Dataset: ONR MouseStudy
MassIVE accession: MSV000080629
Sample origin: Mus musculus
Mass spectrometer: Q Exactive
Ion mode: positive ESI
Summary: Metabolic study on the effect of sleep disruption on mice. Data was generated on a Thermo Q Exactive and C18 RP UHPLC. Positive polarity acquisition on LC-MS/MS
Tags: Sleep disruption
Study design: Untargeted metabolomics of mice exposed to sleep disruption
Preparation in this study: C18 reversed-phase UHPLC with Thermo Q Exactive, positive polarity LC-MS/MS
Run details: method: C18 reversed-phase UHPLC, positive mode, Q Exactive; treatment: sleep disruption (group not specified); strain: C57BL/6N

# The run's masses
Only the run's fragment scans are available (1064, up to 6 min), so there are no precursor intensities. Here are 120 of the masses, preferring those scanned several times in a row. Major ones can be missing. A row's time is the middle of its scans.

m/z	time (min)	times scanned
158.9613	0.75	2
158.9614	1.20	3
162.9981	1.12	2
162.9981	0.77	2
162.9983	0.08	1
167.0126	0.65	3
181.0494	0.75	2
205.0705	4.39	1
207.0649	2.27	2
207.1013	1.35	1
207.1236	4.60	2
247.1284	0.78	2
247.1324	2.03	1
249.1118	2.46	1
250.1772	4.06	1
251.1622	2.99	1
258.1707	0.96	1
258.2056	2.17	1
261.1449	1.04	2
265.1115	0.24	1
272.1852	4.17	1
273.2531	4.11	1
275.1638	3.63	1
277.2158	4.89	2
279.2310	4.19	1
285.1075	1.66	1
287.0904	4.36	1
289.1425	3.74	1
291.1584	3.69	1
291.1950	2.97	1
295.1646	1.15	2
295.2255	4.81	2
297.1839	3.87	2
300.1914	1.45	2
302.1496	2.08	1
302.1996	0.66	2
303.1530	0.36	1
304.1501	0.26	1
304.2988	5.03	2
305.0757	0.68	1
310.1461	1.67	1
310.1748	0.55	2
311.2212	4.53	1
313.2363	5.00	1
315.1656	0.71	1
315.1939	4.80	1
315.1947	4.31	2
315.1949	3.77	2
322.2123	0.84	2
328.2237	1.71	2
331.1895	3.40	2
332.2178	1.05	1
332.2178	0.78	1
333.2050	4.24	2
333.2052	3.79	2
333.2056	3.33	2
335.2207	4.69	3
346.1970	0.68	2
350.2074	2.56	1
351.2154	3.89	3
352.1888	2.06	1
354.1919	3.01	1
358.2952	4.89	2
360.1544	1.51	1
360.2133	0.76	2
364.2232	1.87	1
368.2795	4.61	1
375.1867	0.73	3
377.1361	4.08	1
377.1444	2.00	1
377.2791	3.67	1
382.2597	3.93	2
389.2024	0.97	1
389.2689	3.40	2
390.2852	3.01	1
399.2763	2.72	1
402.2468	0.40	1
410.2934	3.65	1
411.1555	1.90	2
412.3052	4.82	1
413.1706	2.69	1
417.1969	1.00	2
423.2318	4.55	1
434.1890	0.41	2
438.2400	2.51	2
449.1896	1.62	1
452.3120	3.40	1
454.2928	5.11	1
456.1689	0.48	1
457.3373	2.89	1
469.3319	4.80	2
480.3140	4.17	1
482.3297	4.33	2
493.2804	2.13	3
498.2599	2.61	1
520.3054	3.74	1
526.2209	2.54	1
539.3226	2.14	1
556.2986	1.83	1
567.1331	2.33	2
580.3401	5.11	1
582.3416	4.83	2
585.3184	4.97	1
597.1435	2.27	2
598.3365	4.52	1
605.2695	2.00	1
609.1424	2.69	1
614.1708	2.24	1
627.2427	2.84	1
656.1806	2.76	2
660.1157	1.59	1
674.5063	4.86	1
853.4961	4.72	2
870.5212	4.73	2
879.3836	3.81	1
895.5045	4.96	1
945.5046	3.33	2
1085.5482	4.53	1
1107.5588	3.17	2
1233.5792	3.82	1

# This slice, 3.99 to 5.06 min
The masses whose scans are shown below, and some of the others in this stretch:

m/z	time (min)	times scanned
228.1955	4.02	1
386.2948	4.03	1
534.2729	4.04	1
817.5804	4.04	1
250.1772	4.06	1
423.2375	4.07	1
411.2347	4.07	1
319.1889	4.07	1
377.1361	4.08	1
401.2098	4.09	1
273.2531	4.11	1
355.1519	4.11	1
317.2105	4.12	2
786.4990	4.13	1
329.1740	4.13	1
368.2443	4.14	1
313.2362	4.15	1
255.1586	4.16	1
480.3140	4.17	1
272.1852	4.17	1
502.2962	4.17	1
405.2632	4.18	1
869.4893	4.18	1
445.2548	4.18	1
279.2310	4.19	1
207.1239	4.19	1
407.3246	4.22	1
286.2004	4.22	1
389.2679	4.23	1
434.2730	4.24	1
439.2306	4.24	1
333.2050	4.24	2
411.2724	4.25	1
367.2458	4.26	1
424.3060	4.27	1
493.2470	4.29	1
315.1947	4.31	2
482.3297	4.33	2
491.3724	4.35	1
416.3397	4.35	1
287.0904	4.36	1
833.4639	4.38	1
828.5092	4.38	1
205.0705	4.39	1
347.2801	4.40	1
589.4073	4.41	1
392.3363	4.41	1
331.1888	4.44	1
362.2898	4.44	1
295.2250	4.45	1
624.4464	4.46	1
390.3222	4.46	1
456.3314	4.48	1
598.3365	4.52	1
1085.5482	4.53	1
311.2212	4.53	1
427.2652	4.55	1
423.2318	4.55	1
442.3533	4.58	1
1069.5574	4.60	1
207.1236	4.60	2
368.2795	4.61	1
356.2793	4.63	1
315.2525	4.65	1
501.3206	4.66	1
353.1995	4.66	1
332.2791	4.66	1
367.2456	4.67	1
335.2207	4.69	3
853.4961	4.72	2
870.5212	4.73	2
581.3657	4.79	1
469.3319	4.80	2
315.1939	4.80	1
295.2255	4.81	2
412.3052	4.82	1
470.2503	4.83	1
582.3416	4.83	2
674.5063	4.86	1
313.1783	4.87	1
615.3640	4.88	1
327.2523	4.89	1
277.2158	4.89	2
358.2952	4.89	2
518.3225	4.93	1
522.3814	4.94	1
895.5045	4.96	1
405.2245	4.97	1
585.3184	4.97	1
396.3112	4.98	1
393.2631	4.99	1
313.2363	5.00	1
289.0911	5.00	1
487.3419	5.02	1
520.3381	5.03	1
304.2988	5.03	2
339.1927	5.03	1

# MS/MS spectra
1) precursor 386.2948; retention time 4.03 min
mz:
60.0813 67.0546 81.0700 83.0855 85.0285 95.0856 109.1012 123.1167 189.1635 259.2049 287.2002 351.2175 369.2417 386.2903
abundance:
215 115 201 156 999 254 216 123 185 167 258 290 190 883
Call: By mass alone: 109.1012 C8H13+, 95.0856 C7H11+, 85.0285 C4H5O2+, 81.0700 C6H9+, 60.0813 C3H10N+.

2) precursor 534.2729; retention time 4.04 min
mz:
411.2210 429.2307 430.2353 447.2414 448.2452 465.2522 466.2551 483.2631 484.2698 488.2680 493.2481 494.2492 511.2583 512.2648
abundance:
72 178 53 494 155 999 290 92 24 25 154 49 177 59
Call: Candidate ion formulas, none certain: C25H44NO9S+, score 0.34.

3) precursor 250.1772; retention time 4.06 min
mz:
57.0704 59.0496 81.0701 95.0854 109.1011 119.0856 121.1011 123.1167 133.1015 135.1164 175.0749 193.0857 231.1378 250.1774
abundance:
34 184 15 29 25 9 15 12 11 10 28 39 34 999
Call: Tentatively 13-aminotridec-8-enoic acid, NCCCCC=CCCCCCCC(=O)O or a related isomer (C13H25NO2, [M+Na]+). Likely class: Fatty Acyls. This ion alone may not settle the call.

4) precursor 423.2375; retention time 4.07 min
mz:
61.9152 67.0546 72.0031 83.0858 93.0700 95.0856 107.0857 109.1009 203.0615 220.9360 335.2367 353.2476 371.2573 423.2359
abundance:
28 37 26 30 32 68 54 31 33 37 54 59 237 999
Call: By mass alone: 109.1009 C8H13+, 107.0857 C8H11+, 95.0856 C7H11+, 93.0700 C7H9+, 67.0546 C5H7+.

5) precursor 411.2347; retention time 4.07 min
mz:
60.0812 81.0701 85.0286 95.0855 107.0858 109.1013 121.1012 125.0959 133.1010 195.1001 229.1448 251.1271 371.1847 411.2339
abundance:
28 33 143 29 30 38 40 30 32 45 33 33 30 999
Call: C20H36NaO7+; most likely C20H36O7 as [M+Na]+. No structure assigned. This scan alone may not settle the call.

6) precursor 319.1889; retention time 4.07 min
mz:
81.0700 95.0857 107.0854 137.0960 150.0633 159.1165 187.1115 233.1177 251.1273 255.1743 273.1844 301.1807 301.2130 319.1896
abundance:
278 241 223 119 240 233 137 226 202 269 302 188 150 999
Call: Mass differences fit CH2O2 to 273.1844, CH2O2 + H2O to 255.1743, C5H8 to 251.1273. Ion formula probably C19H27O4+. This scan alone may not settle the call.

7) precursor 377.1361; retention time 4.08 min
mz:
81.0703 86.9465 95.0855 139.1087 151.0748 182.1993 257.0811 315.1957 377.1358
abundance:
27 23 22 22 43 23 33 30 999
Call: Fragments: 257.0811 C15H13O4+, 151.0748 C9H11O2+. C21H22NaO5+; most likely C21H22O5 as [M+Na]+. No structure assigned.
Structure candidates for C21H22O5 [M+Na]+, most likely first:
- isoxanthohumol, COc1cc(O)c(CC=C(C)C)c2c1C(=O)CC(c1ccc(O)cc1)O2, p=0.36
- Xanthoangelol D, C=C(C)C(O)Cc1c(OC)ccc(C(=O)C=Cc2ccc(O)cc2)c1O, p=0.07
- 6-Methyl-8-prenylnaringenin, CC(C)=CCc1c(O)c(C)c(O)c2c1OC(c1ccc(O)cc1)CC2=O, p=0.04
- COc1cc(O)c(C(C)=C(C)C)c2c1C(=O)CC(c1ccc(O)cc1)O2, p=0.04
- something else, p=0.49

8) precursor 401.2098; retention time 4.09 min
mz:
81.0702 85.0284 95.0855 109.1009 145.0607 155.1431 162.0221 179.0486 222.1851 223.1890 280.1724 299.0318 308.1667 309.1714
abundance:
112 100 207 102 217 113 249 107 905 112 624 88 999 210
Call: Fragment formulas: 308.1667 C17H26NO2S+, 222.1851 C14H24NO+. C19H33N2O5S+; most likely C19H32N2O5S as [M+H]+. No structure assigned.

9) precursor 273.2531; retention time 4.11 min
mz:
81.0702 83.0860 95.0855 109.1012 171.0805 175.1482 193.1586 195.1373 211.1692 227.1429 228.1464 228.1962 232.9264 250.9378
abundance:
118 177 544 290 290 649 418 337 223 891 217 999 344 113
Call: Mass differences fit C2H7N to 228.1962. By mass alone: 83.0860 C6H11+.

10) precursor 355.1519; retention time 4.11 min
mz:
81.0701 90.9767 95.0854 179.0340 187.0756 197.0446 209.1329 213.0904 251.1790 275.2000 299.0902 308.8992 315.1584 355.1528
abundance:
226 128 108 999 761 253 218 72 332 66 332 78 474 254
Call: Elutes with scan 7, and the two masses fit one molecule, C21H22O5, as [M+Na]+ there and [M+H]+ here. Mass differences fit C4H8 to 299.0902. Tentatively isoxanthohumol, COc1cc(O)c(CC=C(C)C)c2c1C(=O)CC(c1ccc(O)cc1)O2 or a related isomer (C21H22O5, [M+H]+).
Structure candidates for C21H22O5 [M+H]+, most likely first:
- isoxanthohumol, COc1cc(O)c(CC=C(C)C)c2c1C(=O)CC(c1ccc(O)cc1)O2, p=0.33
- something else, p=0.67

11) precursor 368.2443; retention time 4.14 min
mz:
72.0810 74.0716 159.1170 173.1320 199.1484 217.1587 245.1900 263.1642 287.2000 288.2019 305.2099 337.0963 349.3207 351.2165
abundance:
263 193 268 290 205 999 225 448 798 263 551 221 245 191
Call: Mass differences fit NH3 to 351.2165. Ion formula probably C20H34NO5+. This scan alone may not settle the call.

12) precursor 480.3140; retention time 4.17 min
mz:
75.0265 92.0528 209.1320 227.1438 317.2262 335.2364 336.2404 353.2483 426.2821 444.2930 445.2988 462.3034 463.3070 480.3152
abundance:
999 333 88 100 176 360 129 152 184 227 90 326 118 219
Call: Mass differences fit H2O to 462.3034, 2 H2O to 444.2930, 3 H2O to 426.2821. Fragments: 462.3034 C27H44NO3S+, 444.2930 C27H42NO2S+, 426.2821 C27H40NOS+, 335.2364 C24H31O+, 92.0528 C3H10NS+, 75.0265 C3H7S+. Tentatively CSCCNC(=O)CCC(C)C1CCC2C3C(=O)CC4CC(O)CCC4(C)C3CC(O)C12C or a related isomer (C27H45NO4S, [M+H]+).
Structure candidates for C27H45NO4S [M+H]+, most likely first:
- CSCCNC(=O)CCC(C)C1CCC2C3C(=O)CC4CC(O)CCC4(C)C3CC(O)C12C, p=0.32
- something else, p=0.68

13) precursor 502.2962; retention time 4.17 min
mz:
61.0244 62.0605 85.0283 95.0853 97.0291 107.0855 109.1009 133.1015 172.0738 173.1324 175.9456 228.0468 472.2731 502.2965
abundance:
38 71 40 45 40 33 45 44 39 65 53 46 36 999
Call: Comes out with scan 12, and the two masses fit one molecule, C27H45NO4S, as [M+H]+ there and [M+Na]+ here. So this ion is probably C27H45NNaO4S+.

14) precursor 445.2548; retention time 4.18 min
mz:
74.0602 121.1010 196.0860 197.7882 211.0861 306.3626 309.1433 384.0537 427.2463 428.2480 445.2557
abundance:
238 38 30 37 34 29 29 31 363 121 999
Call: Mass differences fit H2O to 427.2463. Assigned product ions: 427.2463 C24H36NaO5+, 121.1010 C9H13+. Ion formula probably C24H38NaO6+.

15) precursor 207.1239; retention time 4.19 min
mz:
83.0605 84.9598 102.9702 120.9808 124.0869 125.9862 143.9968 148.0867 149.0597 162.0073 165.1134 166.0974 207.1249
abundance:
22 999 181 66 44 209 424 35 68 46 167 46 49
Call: Mass differences fit C2H2O to 165.1134. Ion formula probably C10H15N4O+. This spectrum alone may not be enough to confirm it. Much of the strong signal is not assigned to this ion.

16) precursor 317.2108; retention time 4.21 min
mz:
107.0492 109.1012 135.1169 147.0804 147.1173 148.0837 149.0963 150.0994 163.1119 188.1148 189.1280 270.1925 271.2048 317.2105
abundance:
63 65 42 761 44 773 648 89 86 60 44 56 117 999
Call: Mass differences fit CH2O2 to 271.2048. Peaks explained: 149.0963 C10H13O+, 147.0804 C10H11O+. C20H29O3+; most likely C20H28O3 as [M+H]+. No structure assigned.
Structure candidates for C20H28O3 [M+H]+, most likely first:
- CC(C)C1=CC2=CCC3C(C)(C(=O)O)CCCC3(C)C2CC1=O, p=0.09
- CC(C)c1ccc2c(c1)C(O)CC1C(C)(C(=O)O)CCCC21C, p=0.05
- Spongia-13(16),14-dien-19-oic acid, CC1(C(=O)O)CCCC2(C)C1CCC1(C)c3cocc3CCC12, p=0.04
- CC(C)C1=CCC2C(=CCC3C(C)(C(=O)O)CCCC23C)C1=O, p=0.04
- something else, p=0.78

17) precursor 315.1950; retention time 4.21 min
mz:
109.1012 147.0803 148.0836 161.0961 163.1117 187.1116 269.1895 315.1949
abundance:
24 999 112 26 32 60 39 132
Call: Assigned ions: 187.1116 C13H15O+, 147.0803 C10H11O+. C20H27O3+; most likely C20H26O3 as [M+H]+. No structure assigned.
Structure candidates for C20H26O3 [M+H]+, most likely first:
- CC(C)c1ccc2c(c1)C(=O)CC1C(C)(C(=O)O)CCCC21C, p=0.28
- C=C(C)c1ccc2c(c1)CCC1C(C)(CCCC1(C)C(=O)O)O2, p=0.04
- 12-Oxograndiflorenic acid, C=C1CC23CCC4C(C)(C(=O)O)CCCC4(C)C2=CC(=O)C1C3, p=0.03
- something else, p=0.65

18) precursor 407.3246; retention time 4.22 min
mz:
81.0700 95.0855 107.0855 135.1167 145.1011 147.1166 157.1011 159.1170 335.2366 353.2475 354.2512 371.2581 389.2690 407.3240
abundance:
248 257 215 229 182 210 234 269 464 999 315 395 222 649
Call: By mass alone: 159.1170 C12H15+, 157.1011 C12H13+, 135.1167 C10H15+, 95.0855 C7H11+, 81.0700 C6H9+.

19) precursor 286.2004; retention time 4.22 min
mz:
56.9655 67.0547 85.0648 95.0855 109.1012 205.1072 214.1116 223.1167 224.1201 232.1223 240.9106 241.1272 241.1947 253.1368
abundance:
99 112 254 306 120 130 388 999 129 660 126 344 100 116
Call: Fragment formulas: 109.1012 C8H13+, 95.0855 C7H11+, 85.0648 C5H9O+, 67.0547 C5H7+. C15H28NO4+; most likely C15H24O4 as [M+NH4]+. No structure assigned. Much of the strong signal is not assigned to this ion.

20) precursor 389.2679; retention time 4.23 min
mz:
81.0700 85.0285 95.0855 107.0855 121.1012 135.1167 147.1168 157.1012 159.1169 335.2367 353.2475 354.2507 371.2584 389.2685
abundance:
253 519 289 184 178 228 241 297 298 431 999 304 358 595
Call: Mass differences fit H2O to 371.2584, 2 H2O to 353.2475, 3 H2O to 335.2367. Fragments: 353.2475 C24H33O2+, 85.0285 C4H5O2+. The ion is C24H37O4+.

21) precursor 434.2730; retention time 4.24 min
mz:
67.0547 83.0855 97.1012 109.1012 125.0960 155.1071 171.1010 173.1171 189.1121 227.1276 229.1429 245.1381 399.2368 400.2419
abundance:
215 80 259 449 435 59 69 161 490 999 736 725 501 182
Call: Mass differences fit H2O + NH3 to 399.2368. Peaks explained: 399.2368 C21H35O7+, 245.1381 C12H21O5+, 229.1429 C12H21O4+, 227.1276 C12H19O4+, 189.1121 C9H17O4+, 109.1012 C8H13+. C21H40NO8+; most likely C21H36O8 as [M+NH4]+. No structure assigned.

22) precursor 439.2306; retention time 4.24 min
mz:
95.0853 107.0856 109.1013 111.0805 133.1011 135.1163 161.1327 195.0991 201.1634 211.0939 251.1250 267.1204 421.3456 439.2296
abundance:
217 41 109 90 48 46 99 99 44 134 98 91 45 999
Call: Comes out with scan 21, and together they fit one molecule, C21H36O8, as [M+NH4]+ there and [M+Na]+ here. The ion is then C21H36NaO8+.

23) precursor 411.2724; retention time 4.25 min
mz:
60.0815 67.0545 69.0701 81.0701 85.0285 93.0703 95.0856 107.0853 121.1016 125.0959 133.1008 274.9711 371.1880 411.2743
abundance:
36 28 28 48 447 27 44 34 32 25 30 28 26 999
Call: By mass alone: 107.0853 C8H11+, 95.0856 C7H11+, 85.0285 C4H5O2+, 81.0701 C6H9+, 60.0815 C3H10N+. Candidate ion formulas, none certain: C23H39O6+, score 0.38.

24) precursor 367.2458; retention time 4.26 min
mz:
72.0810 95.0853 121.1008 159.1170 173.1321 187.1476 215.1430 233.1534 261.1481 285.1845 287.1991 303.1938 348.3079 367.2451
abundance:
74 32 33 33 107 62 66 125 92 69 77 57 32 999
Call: Ion formula probably C21H35O5+. This scan alone may not settle the call.

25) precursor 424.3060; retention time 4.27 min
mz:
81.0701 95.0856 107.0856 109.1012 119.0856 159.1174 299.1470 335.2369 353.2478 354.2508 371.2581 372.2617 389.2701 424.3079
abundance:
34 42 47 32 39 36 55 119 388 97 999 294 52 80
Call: Assigned ions: 371.2581 C24H35O3+, 353.2478 C24H33O2+. [M+NH4]+ of C24H38O5; probably 3-Dehydrocholic acid, CC(CCC(=O)O)C1CCC2C3C(O)CC4CC(=O)CCC4(C)C3CC(O)C12C or a near isomer.
Structure candidates for C24H38O5 [M+NH4]+, most likely first:
- 3-Dehydrocholic acid, CC(CCC(=O)O)C1CCC2C3C(O)CC4CC(=O)CCC4(C)C3CC(O)C12C, p=0.39
- something else, p=0.61

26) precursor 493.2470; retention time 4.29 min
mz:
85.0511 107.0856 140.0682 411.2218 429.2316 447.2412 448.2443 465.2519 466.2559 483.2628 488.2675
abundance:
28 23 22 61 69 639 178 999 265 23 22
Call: Mass differences fit CO to 465.2519, CH2O2 to 447.2412.

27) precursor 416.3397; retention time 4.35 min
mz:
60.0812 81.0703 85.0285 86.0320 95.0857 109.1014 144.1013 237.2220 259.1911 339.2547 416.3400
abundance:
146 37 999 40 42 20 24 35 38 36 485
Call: Ion formula probably C23H46NO5+. This scan alone may not settle the call.

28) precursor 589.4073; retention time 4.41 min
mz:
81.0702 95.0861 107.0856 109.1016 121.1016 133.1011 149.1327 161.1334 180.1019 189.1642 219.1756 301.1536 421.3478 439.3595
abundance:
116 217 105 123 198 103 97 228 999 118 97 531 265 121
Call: Ion formula probably C35H57O7+. This scan alone may not settle the call.

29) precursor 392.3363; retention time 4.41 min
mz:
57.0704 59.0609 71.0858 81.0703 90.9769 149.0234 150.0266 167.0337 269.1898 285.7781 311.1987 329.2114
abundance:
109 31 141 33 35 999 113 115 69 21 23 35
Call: By mass alone: 71.0858 C5H11+, 57.0704 C4H9+.

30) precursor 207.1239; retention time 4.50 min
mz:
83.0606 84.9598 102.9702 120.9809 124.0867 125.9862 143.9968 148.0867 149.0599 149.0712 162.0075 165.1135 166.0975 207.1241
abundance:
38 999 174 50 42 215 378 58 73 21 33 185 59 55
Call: Mass differences fit C2H2O to 165.1135. Ion formula probably C10H15N4O+. This spectrum alone may not be enough to confirm it. Much of the strong signal is not assigned to this ion.

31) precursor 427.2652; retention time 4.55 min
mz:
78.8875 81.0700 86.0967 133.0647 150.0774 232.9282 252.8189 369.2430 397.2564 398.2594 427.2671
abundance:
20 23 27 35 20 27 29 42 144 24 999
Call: Mass differences fit CH2O to 397.2564. By mass alone: 86.0967 C5H12N+, 81.0700 C6H9+.

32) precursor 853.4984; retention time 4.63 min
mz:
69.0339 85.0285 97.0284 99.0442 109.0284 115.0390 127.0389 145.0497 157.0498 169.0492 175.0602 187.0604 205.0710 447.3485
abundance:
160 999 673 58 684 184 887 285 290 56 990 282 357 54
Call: By mass alone: 115.0390 C5H7O3+, 85.0285 C4H5O2+.

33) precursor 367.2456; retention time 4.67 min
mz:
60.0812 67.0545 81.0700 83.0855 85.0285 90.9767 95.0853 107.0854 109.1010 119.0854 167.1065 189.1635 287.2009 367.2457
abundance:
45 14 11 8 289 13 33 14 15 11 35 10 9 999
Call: Ion formula probably C19H36NaO5+. This scan alone may not settle the call.
Structure candidates for C19H36O5 [M+Na]+, most likely first:
- bempedoic acid, CC(C)(CCCCCC(O)CCCCCC(C)(C)C(=O)O)C(=O)O, p=0.18
- something else, p=0.82

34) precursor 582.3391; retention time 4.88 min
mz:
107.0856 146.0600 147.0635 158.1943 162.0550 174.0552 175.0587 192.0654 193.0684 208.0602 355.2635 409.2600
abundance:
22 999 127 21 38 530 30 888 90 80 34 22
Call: Peaks explained: 208.0602 C10H10NO4+, 192.0654 C10H10NO3+, 174.0552 C10H8NO2+, 146.0600 C9H8NO+. Ion formula probably C34H48NO7+.

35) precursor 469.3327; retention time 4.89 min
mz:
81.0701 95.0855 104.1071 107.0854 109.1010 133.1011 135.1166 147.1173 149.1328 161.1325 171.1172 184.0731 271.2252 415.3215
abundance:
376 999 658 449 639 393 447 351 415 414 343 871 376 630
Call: By mass alone: 135.1166 C10H15+, 109.1010 C8H13+, 107.0854 C8H11+, 104.1071 C5H14NO+, 95.0855 C7H11+.

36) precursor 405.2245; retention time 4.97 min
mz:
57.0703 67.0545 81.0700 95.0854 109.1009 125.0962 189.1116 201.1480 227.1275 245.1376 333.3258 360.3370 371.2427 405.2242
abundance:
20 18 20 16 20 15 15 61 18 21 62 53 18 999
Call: By mass alone: 109.1009 C8H13+, 95.0854 C7H11+, 81.0700 C6H9+, 67.0545 C5H7+, 57.0703 C4H9+.

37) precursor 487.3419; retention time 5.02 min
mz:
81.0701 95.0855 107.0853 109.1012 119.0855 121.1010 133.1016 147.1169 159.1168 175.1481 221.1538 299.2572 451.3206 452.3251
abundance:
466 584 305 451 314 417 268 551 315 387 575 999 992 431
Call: Mass differences fit 2 H2O to 451.3206. By mass alone: 147.1169 C11H15+, 121.1010 C9H13+, 109.1012 C8H13+, 95.0855 C7H11+, 81.0701 C6H9+.

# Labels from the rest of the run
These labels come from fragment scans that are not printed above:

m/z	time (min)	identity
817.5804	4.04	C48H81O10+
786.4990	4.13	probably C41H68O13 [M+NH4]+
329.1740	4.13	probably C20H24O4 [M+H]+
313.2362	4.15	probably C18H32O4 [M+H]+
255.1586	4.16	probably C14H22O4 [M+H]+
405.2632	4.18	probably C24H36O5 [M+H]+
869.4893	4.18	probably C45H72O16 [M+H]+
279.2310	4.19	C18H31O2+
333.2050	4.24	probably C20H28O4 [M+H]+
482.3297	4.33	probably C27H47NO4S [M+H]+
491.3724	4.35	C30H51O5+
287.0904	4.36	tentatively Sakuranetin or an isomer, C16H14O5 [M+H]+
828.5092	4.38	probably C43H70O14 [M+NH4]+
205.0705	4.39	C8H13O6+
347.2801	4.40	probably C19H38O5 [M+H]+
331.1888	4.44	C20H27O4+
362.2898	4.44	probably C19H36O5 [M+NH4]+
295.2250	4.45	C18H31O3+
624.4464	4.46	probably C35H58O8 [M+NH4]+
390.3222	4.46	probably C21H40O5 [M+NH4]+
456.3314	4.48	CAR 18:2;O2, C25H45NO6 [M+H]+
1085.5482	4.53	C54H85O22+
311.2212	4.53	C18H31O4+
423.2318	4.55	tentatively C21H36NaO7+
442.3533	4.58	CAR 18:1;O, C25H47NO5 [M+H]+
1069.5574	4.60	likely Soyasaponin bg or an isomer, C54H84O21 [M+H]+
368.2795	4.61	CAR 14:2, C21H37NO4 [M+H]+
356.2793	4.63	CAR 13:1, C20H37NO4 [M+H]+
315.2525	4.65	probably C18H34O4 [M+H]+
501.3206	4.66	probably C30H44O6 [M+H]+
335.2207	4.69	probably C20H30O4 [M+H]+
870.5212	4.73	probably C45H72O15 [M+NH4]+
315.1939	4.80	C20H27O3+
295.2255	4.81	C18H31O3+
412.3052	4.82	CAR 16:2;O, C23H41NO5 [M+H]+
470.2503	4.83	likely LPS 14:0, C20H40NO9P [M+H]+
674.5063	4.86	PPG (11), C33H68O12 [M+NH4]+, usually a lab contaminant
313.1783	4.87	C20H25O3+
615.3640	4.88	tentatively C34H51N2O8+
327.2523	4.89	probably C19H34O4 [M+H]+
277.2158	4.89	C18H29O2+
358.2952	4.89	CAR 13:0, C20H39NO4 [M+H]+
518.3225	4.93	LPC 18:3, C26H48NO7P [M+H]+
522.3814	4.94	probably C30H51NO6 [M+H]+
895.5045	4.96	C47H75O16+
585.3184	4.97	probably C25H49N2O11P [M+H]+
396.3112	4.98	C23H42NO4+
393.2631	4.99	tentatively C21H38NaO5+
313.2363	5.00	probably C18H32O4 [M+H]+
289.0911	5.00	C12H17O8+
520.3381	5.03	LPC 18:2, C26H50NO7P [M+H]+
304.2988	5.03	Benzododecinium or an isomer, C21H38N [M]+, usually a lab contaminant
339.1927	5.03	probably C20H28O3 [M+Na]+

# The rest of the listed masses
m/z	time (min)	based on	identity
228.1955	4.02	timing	probably [M+H]+ of the molecule that gives 250.1772 (tentatively 13-aminotridec-8-enoic acid or an isomer)
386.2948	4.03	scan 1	unlabelled
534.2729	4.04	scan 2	unlabelled
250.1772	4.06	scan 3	tentatively 13-aminotridec-8-enoic acid or an isomer, C13H25NO2 [M+Na]+
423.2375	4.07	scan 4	unlabelled
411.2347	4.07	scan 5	probably C20H36O7 [M+Na]+
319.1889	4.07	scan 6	tentatively C19H27O4+
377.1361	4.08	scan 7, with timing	probably [M+Na]+ of the molecule that gives 355.1519 (tentatively isoxanthohumol or an isomer)
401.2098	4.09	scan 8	probably C19H32N2O5S [M+H]+
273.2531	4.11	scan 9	unlabelled
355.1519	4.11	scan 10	tentatively isoxanthohumol or an isomer, C21H22O5 [M+H]+
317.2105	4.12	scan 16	probably C20H28O3 [M+H]+
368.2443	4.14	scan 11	tentatively C20H34NO5+
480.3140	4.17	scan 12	tentatively CSCCNC(=O)CCC(C)C1CCC2C3C(=O)CC4CC(O)CCC4(C)C3CC(O)C12C or an isomer, C27H45NO4S [M+H]+
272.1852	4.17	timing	probably [M+NH4]+ of the molecule that gives 255.1586 (C14H22O4)
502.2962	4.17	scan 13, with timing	probably [M+Na]+ of the molecule that gives 480.3140 (C27H45NO4S)
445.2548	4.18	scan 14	tentatively C24H38NaO6+
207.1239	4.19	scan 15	tentatively C10H15N4O+ (the spectrum may be mixed)
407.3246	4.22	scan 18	unlabelled
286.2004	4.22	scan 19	probably C15H24O4 [M+NH4]+ (the spectrum may be mixed)
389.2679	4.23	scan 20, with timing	probably [M+H-H2O]+ of the molecule that gives 424.3060 (likely 3-Dehydrocholic acid or an isomer)
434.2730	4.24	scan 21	probably C21H36O8 [M+NH4]+
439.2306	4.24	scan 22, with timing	probably [M+Na]+ of the molecule that gives 434.2730 (C21H36O8)
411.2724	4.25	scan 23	unlabelled
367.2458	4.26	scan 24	tentatively C21H35O5+
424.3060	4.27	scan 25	likely 3-Dehydrocholic acid or an isomer, C24H38O5 [M+NH4]+
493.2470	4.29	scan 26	unlabelled
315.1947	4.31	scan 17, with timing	probably [M+H-H2O]+ of the molecule that gives 333.2050 (C20H28O4)
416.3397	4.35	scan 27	tentatively C23H46NO5+
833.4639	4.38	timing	probably [M+Na]+ of the molecule that gives 828.5092 (C43H70O14)
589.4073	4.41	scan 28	tentatively C35H57O7+
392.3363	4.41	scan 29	unlabelled
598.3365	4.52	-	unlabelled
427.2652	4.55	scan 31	unlabelled
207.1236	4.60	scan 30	tentatively C10H15N4O+ (the spectrum may be mixed)
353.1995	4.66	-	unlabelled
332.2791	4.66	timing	probably [M+NH4]+ of the molecule that gives 315.2525 (C18H34O4)
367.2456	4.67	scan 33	tentatively C19H36NaO5+
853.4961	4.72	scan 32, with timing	probably [M+H]+ of the molecule that gives 870.5212 (C45H72O15)
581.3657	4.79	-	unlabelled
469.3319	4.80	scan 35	unlabelled
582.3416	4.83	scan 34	tentatively C34H48NO7+
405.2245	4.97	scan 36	unlabelled
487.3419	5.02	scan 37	unlabelled

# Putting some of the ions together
- At 4.06 min, 2 masses probably come from one molecule, tentatively 13-aminotridec-8-enoic acid or an isomer (C13H25NO2): 250.1772 [M+Na]+ and 228.1955 [M+H]+.
- At 4.11 min, 2 masses probably come from one molecule, tentatively isoxanthohumol or an isomer (C21H22O5): 355.1519 [M+H]+ and 377.1361 [M+Na]+.
- At 4.16 min, 2 masses probably come from one molecule, C14H22O4: 255.1586 [M+H]+ and 272.1852 [M+NH4]+.
- At 4.17 min, 2 masses probably come from one molecule, tentatively CSCCNC(=O)CCC(C)C1CCC2C3C(=O)CC4CC(O)CCC4(C)C3CC(O)C12C or an isomer (C27H45NO4S): 480.3140 [M+H]+ and 502.2962 [M+Na]+.
- At 4.24 min, 2 masses probably come from one molecule, C21H36O8: 434.2730 [M+NH4]+ and 439.2306 [M+Na]+.
- At 4.24 min, 2 masses probably come from one molecule, C20H28O4: 333.2050 [M+H]+ and 315.1947 [M+H-H2O]+.
- At 4.27 min, 2 masses probably come from one molecule, likely 3-Dehydrocholic acid or an isomer (C24H38O5): 424.3060 [M+NH4]+ and 389.2679 [M+H-H2O]+.
- At 4.38 min, 2 masses probably come from one molecule, C43H70O14: 828.5092 [M+NH4]+ and 833.4639 [M+Na]+.
- At 4.65 min, 2 masses probably come from one molecule, C18H34O4: 315.2525 [M+H]+ and 332.2791 [M+NH4]+.
- At 4.73 min, 2 masses probably come from one molecule, C45H72O15: 870.5212 [M+NH4]+ and 853.4961 [M+H]+.